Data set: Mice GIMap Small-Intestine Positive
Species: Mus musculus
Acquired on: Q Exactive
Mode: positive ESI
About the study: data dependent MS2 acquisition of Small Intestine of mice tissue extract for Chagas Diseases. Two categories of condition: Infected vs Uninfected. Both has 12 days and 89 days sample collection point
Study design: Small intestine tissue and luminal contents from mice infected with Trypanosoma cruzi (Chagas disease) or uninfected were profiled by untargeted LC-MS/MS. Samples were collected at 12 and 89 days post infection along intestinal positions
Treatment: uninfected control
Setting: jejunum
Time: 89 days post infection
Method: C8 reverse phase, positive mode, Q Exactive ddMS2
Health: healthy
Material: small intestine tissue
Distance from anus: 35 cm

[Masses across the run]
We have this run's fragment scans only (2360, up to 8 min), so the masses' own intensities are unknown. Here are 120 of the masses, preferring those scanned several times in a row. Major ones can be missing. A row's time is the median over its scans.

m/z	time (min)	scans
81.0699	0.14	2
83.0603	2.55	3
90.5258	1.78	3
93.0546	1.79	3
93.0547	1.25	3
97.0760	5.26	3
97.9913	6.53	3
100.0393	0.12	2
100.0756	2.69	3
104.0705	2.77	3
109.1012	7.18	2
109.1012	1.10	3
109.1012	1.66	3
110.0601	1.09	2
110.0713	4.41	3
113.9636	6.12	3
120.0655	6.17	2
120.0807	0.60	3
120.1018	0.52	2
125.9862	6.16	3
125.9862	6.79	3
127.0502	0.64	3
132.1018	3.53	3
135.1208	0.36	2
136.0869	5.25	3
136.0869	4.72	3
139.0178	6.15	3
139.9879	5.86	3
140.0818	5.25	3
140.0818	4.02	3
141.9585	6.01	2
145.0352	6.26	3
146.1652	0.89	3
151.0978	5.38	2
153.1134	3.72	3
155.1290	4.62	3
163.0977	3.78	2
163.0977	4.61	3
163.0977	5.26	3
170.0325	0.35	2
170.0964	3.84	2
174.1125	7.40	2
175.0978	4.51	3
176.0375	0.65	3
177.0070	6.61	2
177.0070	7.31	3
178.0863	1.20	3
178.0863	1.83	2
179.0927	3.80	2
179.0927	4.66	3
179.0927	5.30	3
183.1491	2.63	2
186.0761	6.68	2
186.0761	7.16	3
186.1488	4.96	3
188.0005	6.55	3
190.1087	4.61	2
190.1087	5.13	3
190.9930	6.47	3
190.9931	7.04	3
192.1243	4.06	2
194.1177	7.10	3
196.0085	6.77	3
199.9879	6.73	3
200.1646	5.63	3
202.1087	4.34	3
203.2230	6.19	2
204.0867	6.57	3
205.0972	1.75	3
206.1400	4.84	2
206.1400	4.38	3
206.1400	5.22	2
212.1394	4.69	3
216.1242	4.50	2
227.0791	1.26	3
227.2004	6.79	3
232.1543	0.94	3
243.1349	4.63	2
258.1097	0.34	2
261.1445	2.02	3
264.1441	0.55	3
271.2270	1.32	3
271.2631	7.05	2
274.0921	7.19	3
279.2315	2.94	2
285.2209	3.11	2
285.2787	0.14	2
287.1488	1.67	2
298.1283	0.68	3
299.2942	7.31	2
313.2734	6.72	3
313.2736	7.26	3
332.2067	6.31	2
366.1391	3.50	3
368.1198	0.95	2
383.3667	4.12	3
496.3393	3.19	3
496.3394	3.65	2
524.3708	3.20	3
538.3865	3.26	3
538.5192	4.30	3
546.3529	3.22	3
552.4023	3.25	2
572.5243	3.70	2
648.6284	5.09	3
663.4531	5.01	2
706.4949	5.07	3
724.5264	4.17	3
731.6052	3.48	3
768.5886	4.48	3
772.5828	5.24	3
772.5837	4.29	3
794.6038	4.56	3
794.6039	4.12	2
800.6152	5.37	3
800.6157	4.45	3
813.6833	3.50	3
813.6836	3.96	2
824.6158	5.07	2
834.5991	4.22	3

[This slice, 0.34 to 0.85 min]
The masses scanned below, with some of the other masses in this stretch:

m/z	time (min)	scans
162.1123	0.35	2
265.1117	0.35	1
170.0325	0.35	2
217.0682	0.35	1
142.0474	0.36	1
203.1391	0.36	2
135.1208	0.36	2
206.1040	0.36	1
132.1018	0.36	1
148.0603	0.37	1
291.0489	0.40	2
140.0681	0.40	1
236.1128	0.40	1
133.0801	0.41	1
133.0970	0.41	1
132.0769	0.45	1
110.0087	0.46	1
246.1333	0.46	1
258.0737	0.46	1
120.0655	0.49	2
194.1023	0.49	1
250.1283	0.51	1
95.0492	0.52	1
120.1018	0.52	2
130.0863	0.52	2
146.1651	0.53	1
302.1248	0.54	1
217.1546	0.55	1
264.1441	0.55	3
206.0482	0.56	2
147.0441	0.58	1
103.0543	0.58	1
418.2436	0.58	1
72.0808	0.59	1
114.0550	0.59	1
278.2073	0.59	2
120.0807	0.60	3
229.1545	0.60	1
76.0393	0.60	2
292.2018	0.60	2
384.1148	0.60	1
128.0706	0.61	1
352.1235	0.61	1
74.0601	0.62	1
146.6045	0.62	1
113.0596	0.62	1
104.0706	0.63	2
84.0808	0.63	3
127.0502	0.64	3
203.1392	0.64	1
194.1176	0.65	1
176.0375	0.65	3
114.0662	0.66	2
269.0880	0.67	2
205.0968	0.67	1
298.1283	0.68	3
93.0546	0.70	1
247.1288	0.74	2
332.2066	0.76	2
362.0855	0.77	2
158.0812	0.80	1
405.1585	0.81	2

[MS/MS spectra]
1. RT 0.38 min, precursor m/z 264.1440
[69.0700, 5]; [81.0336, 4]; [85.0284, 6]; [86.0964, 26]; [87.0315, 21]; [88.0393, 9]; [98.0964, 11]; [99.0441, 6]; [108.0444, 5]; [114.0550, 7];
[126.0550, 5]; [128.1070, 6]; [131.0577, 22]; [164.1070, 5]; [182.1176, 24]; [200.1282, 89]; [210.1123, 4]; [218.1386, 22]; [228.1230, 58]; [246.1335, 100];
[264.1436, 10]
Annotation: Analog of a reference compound (CC(C)CC(NC(C=O)C(O)C(O)C(O)CO)C(=O)O); mass difference -30.0106, -CH2O. Ion C11H22NO6+, neutral C11H21NO6. The formula is firmer than the structure.
Peaks: 264.1436 precursor | 246.1335 C11H20NO5+ loss of H2O | 228.1230 C11H18NO4+ loss of 2 H2O | 218.1386 C10H20NO4+ loss of CH2O2 | 210.1123 C11H16NO3+ loss of 3 H2O | 200.1282 C10H18NO3+ loss of CH2O2 + H2O | 182.1176 C10H16NO2+ | 164.1070 C10H14NO+ | 128.1070 C7H14NO+ | 126.0550 C6H8NO2+ | 114.0550 C5H8NO2+ | 99.0441 C5H7O2+ | 98.0964 C6H12N+ | 88.0393 C3H6NO2+ | 86.0964 C5H12N+ | 85.0284 C4H5O2+

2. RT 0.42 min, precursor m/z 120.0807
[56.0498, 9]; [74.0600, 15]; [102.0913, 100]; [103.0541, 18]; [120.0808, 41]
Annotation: Composition C8H10N+; not identified further. This scan alone may not settle the call.

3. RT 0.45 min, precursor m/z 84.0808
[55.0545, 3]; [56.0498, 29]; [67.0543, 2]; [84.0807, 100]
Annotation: Composition C5H10N+; not identified further. May be an in-source fragment.
Peaks: 84.0807 precursor | 67.0543 C5H7+ loss of NH3 | 56.0498 C3H6N+ loss of C2H4 | 55.0545 C4H7+ loss of CH3N

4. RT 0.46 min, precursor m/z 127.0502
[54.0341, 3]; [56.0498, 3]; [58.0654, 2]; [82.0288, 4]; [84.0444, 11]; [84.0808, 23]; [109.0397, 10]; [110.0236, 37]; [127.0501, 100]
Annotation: Likely Thymine, Cc1cnc(O)nc1O (C5H6N2O2, [M+H]+). Class: Diazines.
Possible structures for C5H6N2O2 [M+H]+ (probability): Thymine, Cc1cnc(O)nc1O (72%) | 5-methyl-1,2-dihydropyridazine-3,4-dione, Cc1c[nH][nH]c(=O)c1=O (12%) | 6-hydroxy-5-methyl-1H-pyrazin-2-one, Cc1ncc(=O)[nH]c1O (4%) | none of these (12%)
Peaks: 127.0501 precursor | 110.0236 C5H4NO2+ loss of NH3 | 109.0397 C5H5N2O+ loss of H2O | 84.0444 C4H6NO+ loss of HNCO | 82.0288 C4H4NO+ loss of CH3NO | 56.0498 C3H6N+ loss of C2HNO2 | 54.0341 C3H4N+ loss of C2H3NO2

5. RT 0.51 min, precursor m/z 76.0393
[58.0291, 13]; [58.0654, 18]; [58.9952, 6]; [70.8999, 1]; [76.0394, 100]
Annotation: Ion C2H6NO2+, likely [M+H]+ of C2H5NO2; structure open.

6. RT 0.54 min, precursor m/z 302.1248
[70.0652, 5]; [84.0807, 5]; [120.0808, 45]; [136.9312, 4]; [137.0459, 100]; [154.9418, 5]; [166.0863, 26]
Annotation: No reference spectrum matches. Formula candidates: C14H16N5O3+, score 0.88. If right, neutral C14H15N5O3, [M+H]+. If C14H16N5O3+: peaks explained: 166.0863 C9H12NO2+, 137.0459 C5H5N4O+, 120.0808 C8H10N+, 84.0807 C5H10N+, 70.0652 C4H8N+.

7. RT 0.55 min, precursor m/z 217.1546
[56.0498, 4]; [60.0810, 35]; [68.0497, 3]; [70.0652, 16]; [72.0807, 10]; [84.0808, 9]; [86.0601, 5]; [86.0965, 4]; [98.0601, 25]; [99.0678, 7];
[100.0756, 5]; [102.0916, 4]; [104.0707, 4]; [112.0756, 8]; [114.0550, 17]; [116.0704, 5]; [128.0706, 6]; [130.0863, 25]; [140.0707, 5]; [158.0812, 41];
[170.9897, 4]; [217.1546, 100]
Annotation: Composition C10H21N2O3+; not identified further. Class: Carboxylic acids and derivatives.
Peaks: 217.1546 precursor | 158.0812 C7H12NO3+ loss of C3H9N | 140.0707 C7H10NO2+ | 130.0863 C6H12NO2+ loss of C4H9NO | 128.0706 C6H10NO2+ loss of C4H11NO | 116.0704 C5H10NO2+ | 114.0550 C5H8NO2+ | 112.0756 C6H10NO+ | 104.0707 C4H10NO2+ | 102.0916 C5H12NO+ | 100.0756 C5H10NO+ | 98.0601 C5H8NO+ | 86.0965 C5H12N+ | 86.0601 C4H8NO+ | 84.0808 C5H10N+ | 72.0807 C4H10N+ | 70.0652 C4H8N+ | 68.0497 C4H6N+ | 60.0810 C3H10N+ | 56.0498 C3H6N+

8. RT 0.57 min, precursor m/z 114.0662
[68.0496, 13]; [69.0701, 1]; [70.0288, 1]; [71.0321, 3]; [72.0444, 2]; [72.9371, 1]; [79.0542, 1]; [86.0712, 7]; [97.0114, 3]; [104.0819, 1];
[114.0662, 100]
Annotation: Composition C4H8N3O+; not identified further.

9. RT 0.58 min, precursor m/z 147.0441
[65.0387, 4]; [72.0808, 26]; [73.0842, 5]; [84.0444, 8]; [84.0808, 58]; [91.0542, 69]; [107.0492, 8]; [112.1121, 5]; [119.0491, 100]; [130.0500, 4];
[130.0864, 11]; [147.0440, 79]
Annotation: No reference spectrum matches. No confident formula. Losses from the precursor: CO to 119.0491. Low-mass fragments fit 107.0492 C7H7O+, 91.0542 C7H7+, 84.0808 C5H10N+, 84.0444 C4H6NO+, 72.0808 C4H10N+.

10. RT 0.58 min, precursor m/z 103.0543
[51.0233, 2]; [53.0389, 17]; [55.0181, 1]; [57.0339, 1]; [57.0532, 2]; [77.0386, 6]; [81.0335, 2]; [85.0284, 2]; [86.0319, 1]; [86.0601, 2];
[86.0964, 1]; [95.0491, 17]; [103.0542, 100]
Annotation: Composition C8H7+; not identified further.
Peaks: 103.0542 precursor | 77.0386 C6H5+ loss of C2H2 | 53.0389 C4H5+ loss of C4H2 | 51.0233 C4H3+ loss of C4H4

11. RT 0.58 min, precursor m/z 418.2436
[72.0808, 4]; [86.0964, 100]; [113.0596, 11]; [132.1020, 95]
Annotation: Best ion formula, uncertain: C20H36NO8+.
Peaks: 132.1020 C6H14NO2+ | 113.0596 C6H9O2+ | 86.0964 C5H12N+ | 72.0808 C4H10N+

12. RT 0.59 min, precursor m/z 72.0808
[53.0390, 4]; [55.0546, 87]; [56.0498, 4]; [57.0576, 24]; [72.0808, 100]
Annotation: Composition C4H10N+; not identified further. May be an in-source fragment.
Peaks: 72.0808 precursor | 56.0498 C3H6N+ loss of CH4 | 55.0546 C4H7+ loss of NH3

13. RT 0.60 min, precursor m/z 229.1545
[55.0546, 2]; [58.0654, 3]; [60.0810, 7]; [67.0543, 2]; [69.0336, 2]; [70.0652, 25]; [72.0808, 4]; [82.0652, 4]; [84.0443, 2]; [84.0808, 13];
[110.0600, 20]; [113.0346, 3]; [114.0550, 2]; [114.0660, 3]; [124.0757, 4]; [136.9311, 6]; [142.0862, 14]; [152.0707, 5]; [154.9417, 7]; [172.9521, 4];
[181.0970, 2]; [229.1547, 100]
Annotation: Ion C11H21N2O3+, likely [M+H]+ of C11H20N2O3; structure open.
Peaks: 229.1547 precursor | 181.0970 C9H13N2O2+ | 152.0707 C8H10NO2+ | 142.0862 C7H12NO2+ loss of C4H9NO | 124.0757 C7H10NO+ | 114.0550 C5H8NO2+ | 113.0346 C4H5N2O2+ | 110.0600 C6H8NO+ | 84.0808 C5H10N+ | 84.0443 C4H6NO+ | 82.0652 C5H8N+ | 72.0808 C4H10N+ | 70.0652 C4H8N+ | 69.0336 C4H5O+ | 67.0543 C5H7+ | 60.0810 C3H10N+ | 58.0654 C3H8N+ | 55.0546 C4H7+

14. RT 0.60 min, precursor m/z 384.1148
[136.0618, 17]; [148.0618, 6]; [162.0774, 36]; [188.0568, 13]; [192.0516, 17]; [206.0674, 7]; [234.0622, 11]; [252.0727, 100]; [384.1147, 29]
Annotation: S-N6-succinyladenosine, C14H17N5O8, [M+H]+, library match (level 2). SMILES O=C(O)CC(Nc1ncnc2c1ncn2C1OC(CO)C(O)C1O)C(=O)O. Belongs to Nucleosides, nucleotides, and analogues / Purine nucleosides.
Peaks: 384.1147 precursor | 252.0727 C9H10N5O4+ (*n1cnc2c(NC(CC(=O)O)C(=O)O)ncnc21) | 234.0622 C9H8N5O3+ | 206.0674 C8H8N5O2+ | 192.0516 C7H6N5O2+ | 188.0568 C8H6N5O+ | 162.0774 C7H8N5+ | 148.0618 C6H6N5+ | 136.0618 C5H6N5+ protonated adenine

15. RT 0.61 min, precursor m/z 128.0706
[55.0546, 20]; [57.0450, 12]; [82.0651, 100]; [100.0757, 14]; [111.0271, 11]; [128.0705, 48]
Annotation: Composition C6H10NO2+; not identified further.
Peaks: 128.0705 precursor | 100.0757 C5H10NO+ loss of CO | 82.0651 C5H8N+ loss of CH2O2 | 55.0546 C4H7+ loss of C2H3NO2

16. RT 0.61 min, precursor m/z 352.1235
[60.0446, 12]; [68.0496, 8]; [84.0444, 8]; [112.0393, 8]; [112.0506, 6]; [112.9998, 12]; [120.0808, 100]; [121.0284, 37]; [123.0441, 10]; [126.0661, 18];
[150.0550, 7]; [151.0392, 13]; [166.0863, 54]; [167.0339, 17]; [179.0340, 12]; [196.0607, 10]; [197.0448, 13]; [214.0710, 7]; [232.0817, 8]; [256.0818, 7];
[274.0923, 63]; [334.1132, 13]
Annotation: Ion C13H22NO10+, likely [M+H]+ of C13H21NO10; structure open.
Possible structures for C13H21NO10 [M+H]+ (probability): N-Acetyl-9-O-acetylneuraminic acid, CC(=O)NC1C(O)CC(O)(C(=O)O)OC1C(O)C(O)COC(C)=O (25%) | CC(=O)NC1C(OC(C)=O)CC(O)(C(=O)O)OC1C(O)C(O)CO (11%) | 7-O-Acetyl-N-acetylneuraminic acid, CC(=O)NC1C(O)CC(O)(C(=O)O)OC1C(OC(C)=O)C(O)CO (11%) | CC(=O)NC1C(O)CC(O)(C(=O)O)OC1C(O)C(CO)OC(C)=O (4%) | CC(=O)NC(C(O)CC(=O)C(=O)O)C(O)C(O)C(O)COC(C)=O (4%) | none of these (45%)
Peaks: 334.1132 C13H20NO9+ loss of H2O | 274.0923 C11H16NO7+ loss of C2H6O3 | 256.0818 C11H14NO6+ | 232.0817 C9H14NO6+ | 214.0710 C9H12NO5+ | 179.0340 C9H7O4+ | 167.0339 C8H7O4+ | 166.0863 C9H12NO2+ | 151.0392 C8H7O3+ | 150.0550 C8H8NO2+ | 123.0441 C7H7O2+ | 121.0284 C7H5O2+ | 120.0808 C8H10N+ | 112.0393 C5H6NO2+ | 84.0444 C4H6NO+ | 68.0496 C4H6N+ | 60.0446 C2H6NO+

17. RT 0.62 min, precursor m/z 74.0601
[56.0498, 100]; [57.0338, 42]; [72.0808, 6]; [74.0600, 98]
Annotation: [M+H]+ of C3H7NO; best candidate, uncertain: Aminoacetone, CC(=O)CN.
Possible structures for C3H7NO [M+H]+ (probability): Aminoacetone, CC(=O)CN (52%) | none of these (48%)
Peaks: 74.0600 precursor | 57.0338 C3H5O+ loss of NH3 | 56.0498 C3H6N+ loss of H2O

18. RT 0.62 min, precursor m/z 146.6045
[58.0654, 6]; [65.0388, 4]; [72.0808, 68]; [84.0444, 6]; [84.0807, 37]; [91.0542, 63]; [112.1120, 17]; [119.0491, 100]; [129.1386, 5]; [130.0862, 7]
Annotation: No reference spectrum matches. No confident formula.

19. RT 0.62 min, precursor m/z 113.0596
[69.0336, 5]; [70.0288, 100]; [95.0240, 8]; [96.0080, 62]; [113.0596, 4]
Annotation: Composition C6H9O2+; not identified further. This scan alone may not settle the call.

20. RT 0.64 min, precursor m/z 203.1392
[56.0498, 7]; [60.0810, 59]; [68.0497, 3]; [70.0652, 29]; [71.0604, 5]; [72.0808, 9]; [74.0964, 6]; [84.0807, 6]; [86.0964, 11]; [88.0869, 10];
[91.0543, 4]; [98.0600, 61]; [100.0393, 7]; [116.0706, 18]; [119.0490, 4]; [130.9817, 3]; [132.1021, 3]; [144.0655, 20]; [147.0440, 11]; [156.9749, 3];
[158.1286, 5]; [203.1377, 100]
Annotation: Composition C9H19N2O3+; not identified further.
Peaks: 203.1377 precursor | 144.0655 C6H10NO3+ loss of C3H9N | 132.1021 C6H14NO2+ loss of C3H5NO | 116.0706 C5H10NO2+ loss of C4H9NO | 100.0393 C4H6NO2+ | 98.0600 C5H8NO+ | 91.0543 C7H7+ | 86.0964 C5H12N+ | 84.0807 C5H10N+ | 74.0964 C4H12N+ | 72.0808 C4H10N+ | 71.0604 C3H7N2+ | 70.0652 C4H8N+ | 68.0497 C4H6N+ | 60.0810 C3H10N+ | 56.0498 C3H6N+

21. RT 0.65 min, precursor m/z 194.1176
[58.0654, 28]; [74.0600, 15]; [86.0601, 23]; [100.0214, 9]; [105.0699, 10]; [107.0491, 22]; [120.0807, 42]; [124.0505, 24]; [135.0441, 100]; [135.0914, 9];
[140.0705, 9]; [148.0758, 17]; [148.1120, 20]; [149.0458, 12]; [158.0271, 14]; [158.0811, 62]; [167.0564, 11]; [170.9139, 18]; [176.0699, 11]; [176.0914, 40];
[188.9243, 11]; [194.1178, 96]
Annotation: Ion C11H16NO2+, likely [M+H]+ of C11H15NO2; structure open.
Peaks: 194.1178 precursor | 148.1120 C10H14N+ loss of CH2O2 | 148.0758 C9H10NO+ loss of C2H6O | 140.0705 C7H10NO2+ loss of C4H6 | 135.0441 C8H7O2+ loss of C3H9N | 120.0807 C8H10N+ loss of C3H6O2 | 107.0491 C7H7O+ loss of C4H9NO | 105.0699 C8H9+ loss of C3H7NO2 | 86.0601 C4H8NO+ | 74.0600 C3H8NO+ | 58.0654 C3H8N+

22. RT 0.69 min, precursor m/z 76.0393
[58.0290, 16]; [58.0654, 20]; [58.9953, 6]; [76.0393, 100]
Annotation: Composition C2H6NO2+; not identified further. May be an in-source fragment.

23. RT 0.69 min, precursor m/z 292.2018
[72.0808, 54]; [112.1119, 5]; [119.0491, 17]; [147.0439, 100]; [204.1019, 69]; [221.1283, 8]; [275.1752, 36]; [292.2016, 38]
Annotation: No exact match. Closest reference: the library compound, NCCCCNCCCNC(=O)C=Cc1ccccc1 ([M+H]+ 276.2070), shifted by +15.9949 (+O). Formula C16H25N3O2, [M+H]+. Reads as an extra oxygen (hydroxylated or oxidized form). The scaffold is a hypothesis.
Peaks: 292.2016 precursor | 275.1752 C16H23N2O2+ loss of NH3 | 221.1283 C12H17N2O2+ loss of C4H9N | 204.1019 C12H14NO2+ loss of C4H12N2 | 147.0439 C9H7O2+ | 119.0491 C8H7O+ | 112.1119 C7H14N+ | 72.0808 C4H10N+

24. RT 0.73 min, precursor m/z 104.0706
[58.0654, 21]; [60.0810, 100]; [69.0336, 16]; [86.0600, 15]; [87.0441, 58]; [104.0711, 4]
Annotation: [M+H]+ of C4H9NO2; best candidate, uncertain: gamma-Aminobutyric acid, NCCCC(=O)O.
Possible structures for C4H9NO2 [M+H]+ (probability): gamma-Aminobutyric acid, NCCCC(=O)O (58%) | 3-Aminobutanoic acid, CC(N)CC(=O)O (4%) | none of these (38%)
Peaks: 104.0711 precursor | 87.0441 C4H7O2+ loss of NH3 | 86.0600 C4H8NO+ loss of H2O | 69.0336 C4H5O+ loss of H2O + NH3 | 60.0810 C3H10N+ loss of CO2 | 58.0654 C3H8N+ loss of CH2O2

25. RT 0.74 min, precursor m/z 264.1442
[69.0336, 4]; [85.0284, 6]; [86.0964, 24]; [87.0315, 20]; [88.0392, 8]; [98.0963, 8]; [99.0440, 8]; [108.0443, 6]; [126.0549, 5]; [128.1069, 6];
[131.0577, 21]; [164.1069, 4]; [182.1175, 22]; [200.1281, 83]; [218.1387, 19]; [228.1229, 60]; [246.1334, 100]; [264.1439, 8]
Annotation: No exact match. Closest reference: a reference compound, CC(C)CC(NC(C=O)C(O)C(O)C(O)CO)C(=O)O ([M+H]+ 294.1547), shifted by -30.0106 (-CH2O). Likely C11H21NO6, observed as [M+H]+. The link is tentative.
Peaks: 264.1439 precursor | 246.1334 C11H20NO5+ loss of H2O | 228.1229 C11H18NO4+ loss of 2 H2O | 218.1387 C10H20NO4+ loss of CH2O2 | 200.1281 C10H18NO3+ loss of CH2O2 + H2O | 182.1175 C10H16NO2+ | 164.1069 C10H14NO+ | 128.1069 C7H14NO+ | 126.0549 C6H8NO2+ | 99.0440 C5H7O2+ | 98.0963 C6H12N+ | 88.0392 C3H6NO2+ | 86.0964 C5H12N+ | 85.0284 C4H5O2+ | 69.0336 C4H5O+

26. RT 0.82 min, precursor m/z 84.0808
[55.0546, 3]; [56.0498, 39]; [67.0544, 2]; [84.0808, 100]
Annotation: Composition C5H10N+; not identified further.
Peaks: 84.0808 precursor | 67.0544 C5H7+ loss of NH3 | 56.0498 C3H6N+ loss of C2H4 | 55.0546 C4H7+ loss of CH3N

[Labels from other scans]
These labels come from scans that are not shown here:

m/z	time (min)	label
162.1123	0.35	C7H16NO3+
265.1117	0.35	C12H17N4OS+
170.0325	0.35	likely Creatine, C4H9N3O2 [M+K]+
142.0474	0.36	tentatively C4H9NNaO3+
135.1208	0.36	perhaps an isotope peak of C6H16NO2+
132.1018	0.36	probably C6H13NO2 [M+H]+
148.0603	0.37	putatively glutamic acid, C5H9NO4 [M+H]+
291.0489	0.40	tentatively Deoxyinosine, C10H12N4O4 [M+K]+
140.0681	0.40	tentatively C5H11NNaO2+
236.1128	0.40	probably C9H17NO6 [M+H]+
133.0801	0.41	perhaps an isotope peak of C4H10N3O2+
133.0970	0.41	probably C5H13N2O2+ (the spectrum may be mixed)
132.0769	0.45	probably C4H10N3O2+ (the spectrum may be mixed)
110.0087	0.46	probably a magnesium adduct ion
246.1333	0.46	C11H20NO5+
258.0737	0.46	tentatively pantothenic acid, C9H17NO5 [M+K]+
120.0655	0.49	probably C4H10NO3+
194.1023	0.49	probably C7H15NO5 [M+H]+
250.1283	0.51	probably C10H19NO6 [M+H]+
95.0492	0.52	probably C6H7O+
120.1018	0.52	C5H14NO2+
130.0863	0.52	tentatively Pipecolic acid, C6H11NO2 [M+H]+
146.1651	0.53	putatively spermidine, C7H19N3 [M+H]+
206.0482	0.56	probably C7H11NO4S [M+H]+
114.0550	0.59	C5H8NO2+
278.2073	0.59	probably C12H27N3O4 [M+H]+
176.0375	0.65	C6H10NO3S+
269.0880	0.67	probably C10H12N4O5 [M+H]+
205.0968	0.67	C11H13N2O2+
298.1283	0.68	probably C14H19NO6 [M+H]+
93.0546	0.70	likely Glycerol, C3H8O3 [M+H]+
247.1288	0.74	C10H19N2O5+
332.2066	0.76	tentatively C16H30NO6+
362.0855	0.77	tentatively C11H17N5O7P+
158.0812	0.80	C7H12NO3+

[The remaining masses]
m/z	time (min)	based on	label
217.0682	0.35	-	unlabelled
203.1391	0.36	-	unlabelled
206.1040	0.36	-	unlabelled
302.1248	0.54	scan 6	unlabelled
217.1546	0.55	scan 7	C10H21N2O3+
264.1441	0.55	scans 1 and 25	probably C11H21NO6 [M+H]+
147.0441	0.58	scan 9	unlabelled
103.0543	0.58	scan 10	C8H7+
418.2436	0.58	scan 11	tentatively C20H36NO8+
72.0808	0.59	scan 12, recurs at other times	C4H10N+ (perhaps background, or a peak's tail)
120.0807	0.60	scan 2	probably C8H10N+
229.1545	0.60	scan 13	probably C11H20N2O3 [M+H]+
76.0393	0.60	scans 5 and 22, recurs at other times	probably C2H5NO2 [M+H]+ (perhaps background, or a peak's tail)
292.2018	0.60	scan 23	probably C16H25N3O2 [M+H]+
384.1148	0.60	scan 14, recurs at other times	putatively S-N6-succinyladenosine, C14H17N5O8 [M+H]+ (perhaps background, or a peak's tail)
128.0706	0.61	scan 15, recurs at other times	C6H10NO2+ (perhaps background, or a peak's tail)
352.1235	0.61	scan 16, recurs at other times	probably C13H21NO10 [M+H]+ (perhaps background, or a peak's tail)
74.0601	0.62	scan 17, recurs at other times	tentatively Aminoacetone, C3H7NO [M+H]+ (perhaps background, or a peak's tail)
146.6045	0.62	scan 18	unlabelled
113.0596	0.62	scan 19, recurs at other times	probably C6H9O2+ (perhaps background, or a peak's tail)
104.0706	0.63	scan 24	tentatively gamma-Aminobutyric acid, C4H9NO2 [M+H]+
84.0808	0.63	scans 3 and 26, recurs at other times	C5H10N+ (perhaps background, or a peak's tail)
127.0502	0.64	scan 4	likely Thymine, C5H6N2O2 [M+H]+
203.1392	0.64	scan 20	C9H19N2O3+
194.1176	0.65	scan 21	probably C11H15NO2 [M+H]+
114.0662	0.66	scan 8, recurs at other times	probably C4H8N3O+ (perhaps background, or a peak's tail)
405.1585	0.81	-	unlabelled